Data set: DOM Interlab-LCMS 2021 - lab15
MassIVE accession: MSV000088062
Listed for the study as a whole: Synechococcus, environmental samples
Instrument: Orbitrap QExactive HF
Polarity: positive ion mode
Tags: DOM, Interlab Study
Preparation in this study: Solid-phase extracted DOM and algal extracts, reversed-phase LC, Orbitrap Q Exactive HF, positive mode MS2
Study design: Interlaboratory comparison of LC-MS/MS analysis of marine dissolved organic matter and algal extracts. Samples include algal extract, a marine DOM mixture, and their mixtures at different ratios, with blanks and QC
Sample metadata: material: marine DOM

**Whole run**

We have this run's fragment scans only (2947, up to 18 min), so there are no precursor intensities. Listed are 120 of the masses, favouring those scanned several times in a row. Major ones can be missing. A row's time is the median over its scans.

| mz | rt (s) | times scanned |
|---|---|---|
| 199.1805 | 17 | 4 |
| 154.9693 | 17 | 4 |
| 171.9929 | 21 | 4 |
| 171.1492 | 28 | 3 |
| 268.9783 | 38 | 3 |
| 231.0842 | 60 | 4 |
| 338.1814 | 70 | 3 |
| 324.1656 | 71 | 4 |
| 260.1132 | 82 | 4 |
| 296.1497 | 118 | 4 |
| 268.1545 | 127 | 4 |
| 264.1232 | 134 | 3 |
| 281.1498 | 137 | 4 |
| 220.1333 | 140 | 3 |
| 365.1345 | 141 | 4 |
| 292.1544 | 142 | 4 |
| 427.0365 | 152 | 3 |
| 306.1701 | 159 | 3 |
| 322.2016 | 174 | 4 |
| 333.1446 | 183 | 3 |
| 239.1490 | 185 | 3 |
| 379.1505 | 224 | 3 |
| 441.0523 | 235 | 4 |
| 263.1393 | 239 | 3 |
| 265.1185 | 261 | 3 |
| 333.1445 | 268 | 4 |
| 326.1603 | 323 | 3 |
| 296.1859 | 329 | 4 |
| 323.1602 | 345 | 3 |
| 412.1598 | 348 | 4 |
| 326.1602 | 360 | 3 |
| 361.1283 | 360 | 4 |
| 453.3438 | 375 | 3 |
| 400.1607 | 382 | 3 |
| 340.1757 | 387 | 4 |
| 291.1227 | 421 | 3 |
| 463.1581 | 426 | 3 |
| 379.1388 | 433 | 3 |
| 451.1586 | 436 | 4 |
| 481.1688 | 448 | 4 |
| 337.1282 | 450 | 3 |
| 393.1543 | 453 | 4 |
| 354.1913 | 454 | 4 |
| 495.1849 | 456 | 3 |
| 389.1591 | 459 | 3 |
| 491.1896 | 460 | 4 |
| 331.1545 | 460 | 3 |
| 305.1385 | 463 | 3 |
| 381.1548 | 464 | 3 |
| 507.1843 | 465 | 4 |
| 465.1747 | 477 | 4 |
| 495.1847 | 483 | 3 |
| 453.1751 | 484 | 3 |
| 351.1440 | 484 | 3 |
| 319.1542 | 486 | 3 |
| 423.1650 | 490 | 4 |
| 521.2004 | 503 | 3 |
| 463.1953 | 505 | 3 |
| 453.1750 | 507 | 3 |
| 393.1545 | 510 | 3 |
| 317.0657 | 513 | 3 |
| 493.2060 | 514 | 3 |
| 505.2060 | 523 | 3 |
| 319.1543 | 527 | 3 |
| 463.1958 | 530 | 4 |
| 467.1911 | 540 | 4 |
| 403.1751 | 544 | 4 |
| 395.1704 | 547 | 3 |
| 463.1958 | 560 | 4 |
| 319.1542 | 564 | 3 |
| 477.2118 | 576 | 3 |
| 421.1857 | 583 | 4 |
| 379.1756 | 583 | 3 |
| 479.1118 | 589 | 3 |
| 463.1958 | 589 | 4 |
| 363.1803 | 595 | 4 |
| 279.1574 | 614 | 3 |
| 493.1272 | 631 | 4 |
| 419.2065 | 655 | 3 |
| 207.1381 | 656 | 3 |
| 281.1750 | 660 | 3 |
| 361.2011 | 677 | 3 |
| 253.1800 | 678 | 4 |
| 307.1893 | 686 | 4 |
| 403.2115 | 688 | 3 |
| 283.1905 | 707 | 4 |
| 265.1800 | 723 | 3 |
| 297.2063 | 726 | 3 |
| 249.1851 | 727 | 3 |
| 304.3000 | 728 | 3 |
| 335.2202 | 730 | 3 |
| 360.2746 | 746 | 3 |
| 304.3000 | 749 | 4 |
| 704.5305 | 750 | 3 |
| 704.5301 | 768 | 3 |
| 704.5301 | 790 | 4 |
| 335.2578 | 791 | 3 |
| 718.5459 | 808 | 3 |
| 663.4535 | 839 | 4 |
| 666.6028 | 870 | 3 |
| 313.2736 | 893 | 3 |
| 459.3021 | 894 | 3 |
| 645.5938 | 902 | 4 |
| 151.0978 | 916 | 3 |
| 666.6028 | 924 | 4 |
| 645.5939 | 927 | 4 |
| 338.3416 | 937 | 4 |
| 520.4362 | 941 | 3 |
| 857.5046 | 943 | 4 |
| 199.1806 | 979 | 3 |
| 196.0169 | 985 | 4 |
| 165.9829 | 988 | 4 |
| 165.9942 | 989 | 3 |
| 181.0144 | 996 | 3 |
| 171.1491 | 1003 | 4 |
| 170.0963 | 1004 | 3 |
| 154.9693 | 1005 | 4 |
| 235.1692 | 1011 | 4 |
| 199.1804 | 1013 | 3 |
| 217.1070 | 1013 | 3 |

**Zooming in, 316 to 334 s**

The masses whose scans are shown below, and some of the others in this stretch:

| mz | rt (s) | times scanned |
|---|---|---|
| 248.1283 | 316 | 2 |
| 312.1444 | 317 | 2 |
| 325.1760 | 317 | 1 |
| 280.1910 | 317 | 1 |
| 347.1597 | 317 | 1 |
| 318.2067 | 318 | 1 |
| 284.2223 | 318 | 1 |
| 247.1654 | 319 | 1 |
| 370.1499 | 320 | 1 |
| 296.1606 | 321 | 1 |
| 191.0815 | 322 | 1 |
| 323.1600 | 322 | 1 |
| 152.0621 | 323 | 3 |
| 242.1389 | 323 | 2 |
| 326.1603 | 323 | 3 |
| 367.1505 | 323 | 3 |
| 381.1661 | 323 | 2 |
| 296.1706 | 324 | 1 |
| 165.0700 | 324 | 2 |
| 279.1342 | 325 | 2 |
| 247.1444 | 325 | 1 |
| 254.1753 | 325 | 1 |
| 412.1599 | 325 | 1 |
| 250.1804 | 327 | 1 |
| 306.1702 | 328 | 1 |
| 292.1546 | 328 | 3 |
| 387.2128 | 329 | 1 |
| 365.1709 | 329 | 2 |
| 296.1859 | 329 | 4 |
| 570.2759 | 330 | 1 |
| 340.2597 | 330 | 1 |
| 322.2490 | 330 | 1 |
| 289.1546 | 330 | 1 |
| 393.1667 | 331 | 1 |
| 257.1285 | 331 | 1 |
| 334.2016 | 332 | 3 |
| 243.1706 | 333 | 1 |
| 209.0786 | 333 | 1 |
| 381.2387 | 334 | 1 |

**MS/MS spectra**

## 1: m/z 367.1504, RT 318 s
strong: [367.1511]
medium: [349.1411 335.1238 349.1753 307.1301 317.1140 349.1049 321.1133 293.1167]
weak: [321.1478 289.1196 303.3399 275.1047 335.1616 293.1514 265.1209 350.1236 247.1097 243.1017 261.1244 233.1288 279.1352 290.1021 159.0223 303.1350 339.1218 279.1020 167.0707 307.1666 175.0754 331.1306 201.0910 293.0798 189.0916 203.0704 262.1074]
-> Tentative composition C17H23N2O7+. (p = 0.57).
Peak assignments:
  367.1511 C17H23N2O7+ precursor
  350.1236 C17H20NO7+ (loss of NH3)
  349.1411 C17H21N2O6+ (loss of H2O)
  335.1238 C16H19N2O6+ (loss of CH4O)
  331.1306 C17H19N2O5+ (loss of 2 H2O)
  317.1140 C16H17N2O5+
  307.1301 C15H19N2O5+ (loss of C2H4O2)
  303.1350 C16H19N2O4+ (loss of CH2O2 + H2O)
  293.1514 C15H21N2O4+ (loss of C2H2O3)
  289.1196 C15H17N2O4+ (loss of C2H6O3)
  279.1352 C14H19N2O4+ (loss of C3H4O3)
  275.1047 C14H15N2O4+ (loss of C3H8O3)
  262.1074 C14H16NO4+ (loss of C3H7NO3)
  261.1244 C14H17N2O3+ (loss of C3H6O4)
  243.1017 C15H15O3+ (loss of C2H8N2O4)
  233.1288 C13H17N2O2+ (loss of C4H6O5)
  203.0704 C12H11O3+ (loss of C5H12N2O4)
  201.0910 C13H13O2+ (loss of C4H10N2O5)
  189.0916 C12H13O2+ (loss of C5H10N2O5)
  175.0754 C11H11O2+ (loss of C6H12N2O5)
  167.0707 C9H11O3+

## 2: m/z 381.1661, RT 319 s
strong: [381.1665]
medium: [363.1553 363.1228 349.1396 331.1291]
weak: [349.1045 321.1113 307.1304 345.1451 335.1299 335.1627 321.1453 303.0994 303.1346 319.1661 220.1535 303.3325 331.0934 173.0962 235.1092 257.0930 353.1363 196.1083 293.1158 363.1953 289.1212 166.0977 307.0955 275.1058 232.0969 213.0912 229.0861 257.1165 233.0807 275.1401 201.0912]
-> Tentative composition C18H25N2O7+. This scan alone may not settle the call. (p = 0.70).
Peak assignments:
  381.1665 C18H25N2O7+ precursor
  363.1553 C18H23N2O6+ (loss of H2O)
  353.1363 C16H21N2O7+ (loss of C2H4)
  349.1396 C17H21N2O6+ (loss of CH4O)
  345.1451 C18H21N2O5+ (loss of 2 H2O)
  335.1627 C17H23N2O5+ (loss of CH2O2)
  331.1291 C17H19N2O5+
  321.1453 C16H21N2O5+ (loss of C2H4O2)
  319.1661 C17H23N2O4+ (loss of CH2O3)
  307.1304 C15H19N2O5+ (loss of C3H6O2)
  303.1346 C16H19N2O4+ (loss of C2H6O3)
  303.0994 C15H15N2O5+
  275.1401 C15H19N2O3+ (loss of C3H6O4)
  235.1092 C12H15N2O3+ (loss of C6H10O4)
  233.0807 C13H13O4+ (loss of C5H12N2O3)
  232.0969 C13H14NO3+ (loss of C5H11NO4)
  229.0861 C14H13O3+ (loss of C4H12N2O4)
  213.0912 C14H13O2+ (loss of C4H12N2O5)
  201.0912 C13H13O2+ (loss of C5H12N2O5)
  173.0962 C12H13O+

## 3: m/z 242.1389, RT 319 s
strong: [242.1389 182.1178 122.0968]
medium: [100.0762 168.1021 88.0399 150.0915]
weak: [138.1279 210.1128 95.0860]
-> [M+H]+ of C12H19NO4; best candidate, uncertain: C=C(C)C1CNC(C(=O)OC)C1CC(=O)OC. (p = 0.62).
Peak assignments:
  242.1389 C12H20NO4+ precursor
  210.1128 C11H16NO3+ (loss of CH4O)
  182.1178 C10H16NO2+ (loss of C2H4O2)
  168.1021 C9H14NO2+ (loss of C3H6O2)
  150.0915 C9H12NO+ (loss of C3H8O3)
  138.1279 C9H16N+ (loss of C3H4O4)
  122.0968 C8H12N+ (loss of C4H8O4)
  100.0762 C5H10NO+ (loss of C7H10O3)
  95.0860 C7H11+ (loss of C5H9NO4)
  88.0399 C3H6NO2+ (loss of C9H14O2)
Candidates for C12H19NO4 [M+H]+, with the chance of each:
  C=C(C)C1CNC(C(=O)OC)C1CC(=O)OC 62%
  other 38%

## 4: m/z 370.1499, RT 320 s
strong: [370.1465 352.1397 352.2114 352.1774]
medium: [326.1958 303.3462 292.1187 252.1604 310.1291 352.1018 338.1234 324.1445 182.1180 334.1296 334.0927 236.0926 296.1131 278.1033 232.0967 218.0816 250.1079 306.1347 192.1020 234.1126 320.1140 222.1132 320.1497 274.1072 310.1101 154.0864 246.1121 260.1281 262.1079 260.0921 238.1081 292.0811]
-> Composition C17H24NO8+; not identified further. (p = 0.92).
Peak assignments:
  352.1397 C17H22NO7+ (loss of H2O)
  338.1234 C16H20NO7+ (loss of CH4O)
  334.1296 C17H20NO6+ (loss of 2 H2O)
  324.1445 C16H22NO6+ (loss of CH2O2)
  320.1140 C16H18NO6+
  310.1291 C15H20NO6+ (loss of C2H4O2)
  306.1347 C16H20NO5+ (loss of CH2O2 + H2O)
  296.1131 C14H18NO6+ (loss of C3H6O2)
  292.1187 C15H18NO5+ (loss of C2H6O3)
  278.1033 C14H16NO5+ (loss of C3H8O3)
  262.1079 C14H16NO4+ (loss of C3H8O4)
  260.1281 C15H18NO3+ (loss of C2H6O5)
  260.0921 C14H14NO4+
  252.1604 C14H22NO3+ (loss of C3H2O5)
  250.1079 C13H16NO4+ (loss of C4H8O4)
  238.1081 C12H16NO4+ (loss of C5H8O4)
  236.0926 C12H14NO4+ (loss of C5H10O4)
  234.1126 C13H16NO3+ (loss of C4H8O5)
  232.0967 C13H14NO3+ (loss of C4H10O5)
  222.1132 C12H16NO3+ (loss of C5H8O5)
  218.0816 C12H12NO3+ (loss of C5H12O5)
  192.1020 C11H14NO2+ (loss of C6H10O6)
  182.1180 C10H16NO2+ (loss of C7H8O6)
  154.0864 C8H12NO2+

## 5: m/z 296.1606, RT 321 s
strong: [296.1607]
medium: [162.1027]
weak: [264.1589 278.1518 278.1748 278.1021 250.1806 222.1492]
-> Tentative composition C14H22N3O4+. Another ion of the same compound would help confirm this. (p = 0.86).
Peak assignments:
  296.1607 C14H22N3O4+ precursor
  278.1518 C14H20N3O3+ (loss of H2O)
  222.1492 C13H20NO2+ (loss of CH2N2O2)
  162.1027 C9H12N3+ (loss of C5H10O4)

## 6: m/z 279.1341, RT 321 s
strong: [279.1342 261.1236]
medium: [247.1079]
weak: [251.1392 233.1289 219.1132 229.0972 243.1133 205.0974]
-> Tentative composition C14H19N2O4+. (p = 0.90).
Peak assignments:
  279.1342 C14H19N2O4+ precursor
  261.1236 C14H17N2O3+ (loss of H2O)
  251.1392 C13H19N2O3+ (loss of CO)
  247.1079 C13H15N2O3+ (loss of CH4O)
  243.1133 C14H15N2O2+ (loss of 2 H2O)
  233.1289 C13H17N2O2+ (loss of CH2O2)
  229.0972 C13H13N2O2+
  219.1132 C12H15N2O2+ (loss of C2H4O2)
  205.0974 C11H13N2O2+ (loss of C3H6O2)

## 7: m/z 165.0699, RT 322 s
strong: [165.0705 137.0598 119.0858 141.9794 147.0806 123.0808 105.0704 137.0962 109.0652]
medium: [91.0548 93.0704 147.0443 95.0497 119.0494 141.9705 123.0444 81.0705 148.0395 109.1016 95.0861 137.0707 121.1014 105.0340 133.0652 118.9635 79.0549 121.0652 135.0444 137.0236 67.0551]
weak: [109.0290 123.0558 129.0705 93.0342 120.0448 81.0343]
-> By mass alone: 129.0705 C10H9+, 91.0548 C7H7+.

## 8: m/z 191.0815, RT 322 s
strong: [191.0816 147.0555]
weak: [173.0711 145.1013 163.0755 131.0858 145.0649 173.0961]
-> Composition C10H11N2O2+; not identified further. (p = 1.00).
Peak assignments:
  191.0816 C10H11N2O2+ precursor
  173.0711 C10H9N2O+ (loss of H2O)
  147.0555 C8H7N2O+ (loss of C2H4O)

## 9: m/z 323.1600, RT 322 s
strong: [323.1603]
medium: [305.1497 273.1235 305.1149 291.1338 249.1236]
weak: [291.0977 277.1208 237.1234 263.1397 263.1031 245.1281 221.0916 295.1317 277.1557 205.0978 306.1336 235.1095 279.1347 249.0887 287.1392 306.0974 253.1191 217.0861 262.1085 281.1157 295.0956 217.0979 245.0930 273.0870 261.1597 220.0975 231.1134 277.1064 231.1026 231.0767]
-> Tentative composition C16H23N2O5+. (p = 0.81).
Peak assignments:
  323.1603 C16H23N2O5+ precursor
  306.1336 C16H20NO5+ (loss of NH3)
  305.1497 C16H21N2O4+ (loss of H2O)
  287.1392 C16H19N2O3+ (loss of 2 H2O)
  279.1347 C14H19N2O4+ (loss of C2H4O)
  277.1557 C15H21N2O3+ (loss of CH2O2)
  273.1235 C15H17N2O3+
  263.1397 C14H19N2O3+ (loss of C2H4O2)
  263.1031 C13H15N2O4+ (loss of C3H8O)
  262.1085 C14H16NO4+ (loss of C2H7NO)
  261.1597 C15H21N2O2+ (loss of CH2O3)
  253.1191 C12H17N2O4+ (loss of C4H6O)
  249.1236 C13H17N2O3+ (loss of C3H6O2)
  249.0887 C12H13N2O4+ (loss of C4H10O)
  245.0930 C13H13N2O3+
  237.1234 C12H17N2O3+ (loss of C4H6O2)
  235.1095 C12H15N2O3+ (loss of C4H8O2)
  231.1134 C13H15N2O2+ (loss of C3H8O3)
  231.1026 C14H15O3+ (loss of C2H8N2O2)
  220.0975 C12H14NO3+ (loss of C4H9NO2)
  217.0979 C12H13N2O2+ (loss of C4H10O3)
  217.0861 C13H13O3+ (loss of C3H10N2O2)
  205.0978 C11H13N2O2+ (loss of C5H10O3)

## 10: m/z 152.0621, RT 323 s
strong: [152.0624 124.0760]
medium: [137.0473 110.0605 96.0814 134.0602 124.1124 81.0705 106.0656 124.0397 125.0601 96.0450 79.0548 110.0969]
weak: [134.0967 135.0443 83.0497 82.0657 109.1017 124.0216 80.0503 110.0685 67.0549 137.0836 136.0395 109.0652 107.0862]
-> Unassigned.

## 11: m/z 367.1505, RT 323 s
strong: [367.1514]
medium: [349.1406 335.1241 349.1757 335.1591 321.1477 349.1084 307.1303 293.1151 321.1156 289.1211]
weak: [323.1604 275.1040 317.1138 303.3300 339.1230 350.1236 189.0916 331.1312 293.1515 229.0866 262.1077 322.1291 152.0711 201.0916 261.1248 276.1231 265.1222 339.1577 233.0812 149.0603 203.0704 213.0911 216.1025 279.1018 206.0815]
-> Tentative composition C17H23N2O7+. This scan alone may not settle the call. (p = 0.83).
Peak assignments:
  367.1514 C17H23N2O7+ precursor
  350.1236 C17H20NO7+ (loss of NH3)
  349.1406 C17H21N2O6+ (loss of H2O)
  339.1577 C16H23N2O6+ (loss of CO)
  335.1241 C16H19N2O6+ (loss of CH4O)
  331.1312 C17H19N2O5+ (loss of 2 H2O)
  323.1604 C16H23N2O5+ (loss of CO2)
  322.1291 C16H20NO6+ (loss of CH3NO)
  317.1138 C16H17N2O5+
  307.1303 C15H19N2O5+ (loss of C2H4O2)
  293.1515 C15H21N2O4+ (loss of C2H2O3)
  293.1151 C14H17N2O5+ (loss of C3H6O2)
  276.1231 C15H18NO4+ (loss of C2H5NO3)
  275.1040 C14H15N2O4+ (loss of C3H8O3)
  262.1077 C14H16NO4+ (loss of C3H7NO3)
  261.1248 C14H17N2O3+ (loss of C3H6O4)
  233.0812 C13H13O4+ (loss of C4H10N2O3)
  229.0866 C14H13O3+ (loss of C3H10N2O4)
  216.1025 C13H14NO2+ (loss of C4H9NO5)
  213.0911 C14H13O2+ (loss of C3H10N2O5)
  206.0815 C11H12NO3+ (loss of C6H11NO4)
  203.0704 C12H11O3+ (loss of C5H12N2O4)
  201.0916 C13H13O2+ (loss of C4H10N2O5)
  189.0916 C12H13O2+ (loss of C5H10N2O5)
  152.0711 C8H10NO2+
  149.0603 C9H9O2+

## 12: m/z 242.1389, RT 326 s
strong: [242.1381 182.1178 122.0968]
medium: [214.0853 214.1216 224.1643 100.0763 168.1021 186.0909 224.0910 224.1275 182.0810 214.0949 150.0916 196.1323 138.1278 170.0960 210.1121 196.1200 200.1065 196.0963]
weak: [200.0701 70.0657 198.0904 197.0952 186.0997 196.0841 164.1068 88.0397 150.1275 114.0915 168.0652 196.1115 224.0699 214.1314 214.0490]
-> [M+H]+ of C12H19NO4; best candidate, uncertain: C=C(C)C1CNC(C(=O)OC)C1CC(=O)OC. This scan alone may not settle the call. (p = 0.57).
Peak assignments:
  242.1381 C12H20NO4+ precursor
  182.1178 C10H16NO2+ (loss of C2H4O2)
  182.0810 C9H12NO3+ (loss of C3H8O)
  168.1021 C9H14NO2+ (loss of C3H6O2)
  168.0652 C8H10NO3+ (loss of C4H10O)
  164.1068 C10H14NO+ (loss of C2H6O3)
  150.1275 C10H16N+ (loss of C2H4O4)
  150.0916 C9H12NO+ (loss of C3H8O3)
  138.1278 C9H16N+ (loss of C3H4O4)
  122.0968 C8H12N+ (loss of C4H8O4)
  114.0915 C6H12NO+ (loss of C6H8O3)
  100.0763 C5H10NO+ (loss of C7H10O3)
  88.0397 C3H6NO2+ (loss of C9H14O2)
  70.0657 C4H8N+ (loss of C8H12O4)
Candidates for C12H19NO4 [M+H]+, with the chance of each:
  C=C(C)C1CNC(C(=O)OC)C1CC(=O)OC 57%
  other 43%

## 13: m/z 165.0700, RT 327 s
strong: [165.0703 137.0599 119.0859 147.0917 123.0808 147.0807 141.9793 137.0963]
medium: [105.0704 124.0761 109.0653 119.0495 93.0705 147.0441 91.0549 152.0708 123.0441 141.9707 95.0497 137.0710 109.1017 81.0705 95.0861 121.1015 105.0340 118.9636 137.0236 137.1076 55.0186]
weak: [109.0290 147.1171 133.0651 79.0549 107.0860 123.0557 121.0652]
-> By mass alone: 91.0549 C7H7+.

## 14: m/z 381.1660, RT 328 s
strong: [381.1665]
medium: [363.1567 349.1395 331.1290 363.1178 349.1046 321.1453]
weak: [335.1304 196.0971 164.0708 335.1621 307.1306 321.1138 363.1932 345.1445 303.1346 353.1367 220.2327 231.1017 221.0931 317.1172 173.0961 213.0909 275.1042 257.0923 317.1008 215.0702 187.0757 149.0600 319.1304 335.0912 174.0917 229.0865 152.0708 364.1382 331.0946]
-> Tentative composition C18H25N2O7+. This scan alone may not settle the call. (p = 0.88).
Peak assignments:
  381.1665 C18H25N2O7+ precursor
  363.1567 C18H23N2O6+ (loss of H2O)
  353.1367 C16H21N2O7+ (loss of C2H4)
  349.1395 C17H21N2O6+ (loss of CH4O)
  345.1445 C18H21N2O5+ (loss of 2 H2O)
  335.1621 C17H23N2O5+ (loss of CH2O2)
  331.1290 C17H19N2O5+
  321.1453 C16H21N2O5+ (loss of C2H4O2)
  319.1304 C16H19N2O5+ (loss of C2H6O2)
  307.1306 C15H19N2O5+ (loss of C3H6O2)
  303.1346 C16H19N2O4+ (loss of C2H6O3)
  275.1042 C14H15N2O4+ (loss of C4H10O3)
  231.1017 C14H15O3+ (loss of C4H10N2O4)
  229.0865 C14H13O3+ (loss of C4H12N2O4)
  221.0931 C11H13N2O3+ (loss of C7H12O4)
  215.0702 C13H11O3+ (loss of C5H14N2O4)
  213.0909 C14H13O2+ (loss of C4H12N2O5)
  196.0971 C10H14NO3+ (loss of C8H11NO4)
  187.0757 C12H11O2+ (loss of C6H14N2O5)
  174.0917 C11H12NO+
  173.0961 C12H13O+
  164.0708 C9H10NO2+
  152.0708 C8H10NO2+
  149.0600 C9H9O2+

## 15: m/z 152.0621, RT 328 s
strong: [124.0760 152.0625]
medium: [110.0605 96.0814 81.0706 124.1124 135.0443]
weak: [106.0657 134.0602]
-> Not annotated.

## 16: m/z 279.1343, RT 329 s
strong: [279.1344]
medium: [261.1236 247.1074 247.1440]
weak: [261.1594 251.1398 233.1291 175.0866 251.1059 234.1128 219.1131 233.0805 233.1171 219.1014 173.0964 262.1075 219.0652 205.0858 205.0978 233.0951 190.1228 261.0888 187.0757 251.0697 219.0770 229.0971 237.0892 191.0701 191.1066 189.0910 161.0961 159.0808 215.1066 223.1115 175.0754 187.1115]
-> Tentative composition C14H19N2O4+. (p = 0.90).
Peak assignments:
  279.1344 C14H19N2O4+ precursor
  262.1075 C14H16NO4+ (loss of NH3)
  261.1236 C14H17N2O3+ (loss of H2O)
  251.1398 C13H19N2O3+ (loss of CO)
  234.1128 C13H16NO3+ (loss of CH3NO)
  233.1291 C13H17N2O2+ (loss of CH2O2)
  229.0971 C13H13N2O2+
  219.1131 C12H15N2O2+ (loss of C2H4O2)
  219.1014 C13H15O3+ (loss of CH4N2O)
  219.0770 C11H11N2O3+ (loss of C3H8O)
  219.0652 C12H11O4+ (loss of C2H8N2)
  205.0978 C11H13N2O2+ (loss of C3H6O2)
  205.0858 C12H13O3+ (loss of C2H6N2O)
  191.1066 C12H15O2+ (loss of C2H4N2O2)
  191.0701 C11H11O3+ (loss of C3H8N2O)
  190.1228 C12H16NO+ (loss of C2H3NO3)
  189.0910 C12H13O2+ (loss of C2H6N2O2)
  187.1115 C13H15O+ (loss of CH4N2O3)
  187.0757 C12H11O2+ (loss of C2H8N2O2)
  175.0866 C10H11N2O+ (loss of C4H8O3)
  175.0754 C11H11O2+ (loss of C3H8N2O2)
  173.0964 C12H13O+ (loss of C2H6N2O3)
  161.0961 C11H13O+ (loss of C3H6N2O3)
  159.0808 C11H11O+ (loss of C3H8N2O3)

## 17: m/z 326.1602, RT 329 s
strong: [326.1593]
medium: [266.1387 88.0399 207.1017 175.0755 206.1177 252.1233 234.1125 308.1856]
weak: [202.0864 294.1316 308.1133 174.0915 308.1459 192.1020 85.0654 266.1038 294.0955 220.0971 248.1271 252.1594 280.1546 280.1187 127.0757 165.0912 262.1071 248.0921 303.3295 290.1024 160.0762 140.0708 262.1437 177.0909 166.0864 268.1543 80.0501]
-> Ion C16H24NO6+, likely [M+H]+ of C16H23NO6; structure open. (p = 0.87).
Peak assignments:
  326.1593 C16H24NO6+ precursor
  280.1546 C15H22NO4+ (loss of CH2O2)
  280.1187 C14H18NO5+ (loss of C2H6O)
  268.1543 C14H22NO4+ (loss of C2H2O2)
  266.1387 C14H20NO4+ (loss of C2H4O2)
  266.1038 C13H16NO5+ (loss of C3H8O)
  262.1437 C15H20NO3+ (loss of CH2O2 + H2O)
  252.1594 C14H22NO3+ (loss of C2H2O3)
  252.1233 C13H18NO4+ (loss of C3H6O2)
  248.0921 C13H14NO4+
  234.1125 C13H16NO3+ (loss of C3H8O3)
  220.0971 C12H14NO3+ (loss of C4H10O3)
  207.1017 C12H15O3+ (loss of C4H9NO3)
  206.1177 C12H16NO2+ (loss of C4H8O4)
  192.1020 C11H14NO2+ (loss of C5H10O4)
  177.0909 C11H13O2+ (loss of C5H11NO4)
  175.0755 C11H11O2+ (loss of C5H13NO4)
  174.0915 C11H12NO+ (loss of C5H12O5)
  166.0864 C9H12NO2+ (loss of C7H12O4)
  165.0912 C10H13O2+ (loss of C6H11NO4)
  160.0762 C10H10NO+ (loss of C6H14O5)
  140.0708 C7H10NO2+ (loss of C9H14O4)
  127.0757 C7H11O2+ (loss of C9H13NO4)
  88.0399 C3H6NO2+
  85.0654 C5H9O+
  80.0501 C5H6N+

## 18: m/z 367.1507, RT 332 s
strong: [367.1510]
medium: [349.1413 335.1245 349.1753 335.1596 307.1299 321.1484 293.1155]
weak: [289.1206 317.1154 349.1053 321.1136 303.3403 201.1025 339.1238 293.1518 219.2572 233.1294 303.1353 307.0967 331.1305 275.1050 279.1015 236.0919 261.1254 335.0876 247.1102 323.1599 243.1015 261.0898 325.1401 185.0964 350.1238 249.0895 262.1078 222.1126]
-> Tentative composition C17H23N2O7+. This scan alone may not settle the call. (p = 0.67).
Peak assignments:
  367.1510 C17H23N2O7+ precursor
  350.1238 C17H20NO7+ (loss of NH3)
  349.1413 C17H21N2O6+ (loss of H2O)
  335.1245 C16H19N2O6+ (loss of CH4O)
  331.1305 C17H19N2O5+ (loss of 2 H2O)
  325.1401 C15H21N2O6+ (loss of C2H2O)
  317.1154 C16H17N2O5+
  307.1299 C15H19N2O5+ (loss of C2H4O2)
  303.1353 C16H19N2O4+ (loss of CH2O2 + H2O)
  293.1518 C15H21N2O4+ (loss of C2H2O3)
  262.1078 C14H16NO4+ (loss of C3H7NO3)
  261.1254 C14H17N2O3+ (loss of C3H6O4)
  236.0919 C12H14NO4+ (loss of C5H9NO3)
  233.1294 C13H17N2O2+ (loss of C4H6O5)
  222.1126 C12H16NO3+ (loss of C5H7NO4)
  201.1025 C12H13N2O+ (loss of C5H10O6)
  185.0964 C13H13O+ (loss of C4H10N2O6)

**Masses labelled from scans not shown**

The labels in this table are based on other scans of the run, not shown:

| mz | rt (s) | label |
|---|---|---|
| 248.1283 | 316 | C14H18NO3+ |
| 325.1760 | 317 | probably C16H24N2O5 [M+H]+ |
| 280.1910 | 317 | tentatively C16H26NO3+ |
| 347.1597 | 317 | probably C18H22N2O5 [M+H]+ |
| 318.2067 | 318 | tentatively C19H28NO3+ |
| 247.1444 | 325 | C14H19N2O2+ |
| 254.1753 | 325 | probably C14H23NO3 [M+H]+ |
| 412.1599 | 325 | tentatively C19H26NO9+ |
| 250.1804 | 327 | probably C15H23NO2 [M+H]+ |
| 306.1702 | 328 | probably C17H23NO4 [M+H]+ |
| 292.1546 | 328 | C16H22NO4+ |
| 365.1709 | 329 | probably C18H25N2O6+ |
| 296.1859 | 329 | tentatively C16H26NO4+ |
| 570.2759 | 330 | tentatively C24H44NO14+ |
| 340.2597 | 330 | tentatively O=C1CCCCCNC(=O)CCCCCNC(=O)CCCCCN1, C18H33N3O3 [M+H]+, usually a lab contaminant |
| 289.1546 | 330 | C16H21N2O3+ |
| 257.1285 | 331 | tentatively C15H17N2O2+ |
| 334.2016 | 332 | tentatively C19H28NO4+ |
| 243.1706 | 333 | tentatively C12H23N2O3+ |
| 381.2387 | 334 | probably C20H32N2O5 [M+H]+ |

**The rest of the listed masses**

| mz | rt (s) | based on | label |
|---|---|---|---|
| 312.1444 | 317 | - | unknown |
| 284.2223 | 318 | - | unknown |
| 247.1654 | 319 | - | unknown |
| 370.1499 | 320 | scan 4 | C17H24NO8+ |
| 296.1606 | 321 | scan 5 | tentatively C14H22N3O4+ |
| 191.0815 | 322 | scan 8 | C10H11N2O2+ |
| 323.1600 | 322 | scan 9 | tentatively C16H23N2O5+ |
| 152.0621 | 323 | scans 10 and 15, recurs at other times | unknown (perhaps background, or a peak's tail) |
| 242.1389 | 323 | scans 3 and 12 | tentatively C=C(C)C1CNC(C(=O)OC)C1CC(=O)OC, C12H19NO4 [M+H]+ |
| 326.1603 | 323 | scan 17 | probably C16H23NO6 [M+H]+ |
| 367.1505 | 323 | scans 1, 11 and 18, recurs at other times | tentatively C17H23N2O7+ (perhaps background, or a peak's tail) |
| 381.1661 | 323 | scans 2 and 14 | tentatively C18H25N2O7+ |
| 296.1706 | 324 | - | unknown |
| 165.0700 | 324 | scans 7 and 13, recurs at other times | unknown (perhaps background, or a peak's tail) |
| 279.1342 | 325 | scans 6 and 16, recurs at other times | tentatively C14H19N2O4+ (perhaps background, or a peak's tail) |
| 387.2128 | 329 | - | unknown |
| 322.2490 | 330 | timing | probably [M+H-H2O]+ of the molecule that gives 340.2597 (tentatively O=C1CCCCCNC(=O)CCCCCNC(=O)CCCCCN1), usually a lab contaminant |
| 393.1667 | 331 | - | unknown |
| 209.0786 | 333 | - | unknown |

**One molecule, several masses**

- At 330 s, 2 masses probably come from one molecule, tentatively O=C1CCCCCNC(=O)CCCCCNC(=O)CCCCCN1 (C18H33N3O3), usually a lab contaminant: 340.2597 [M+H]+ and 322.2490 [M+H-H2O]+.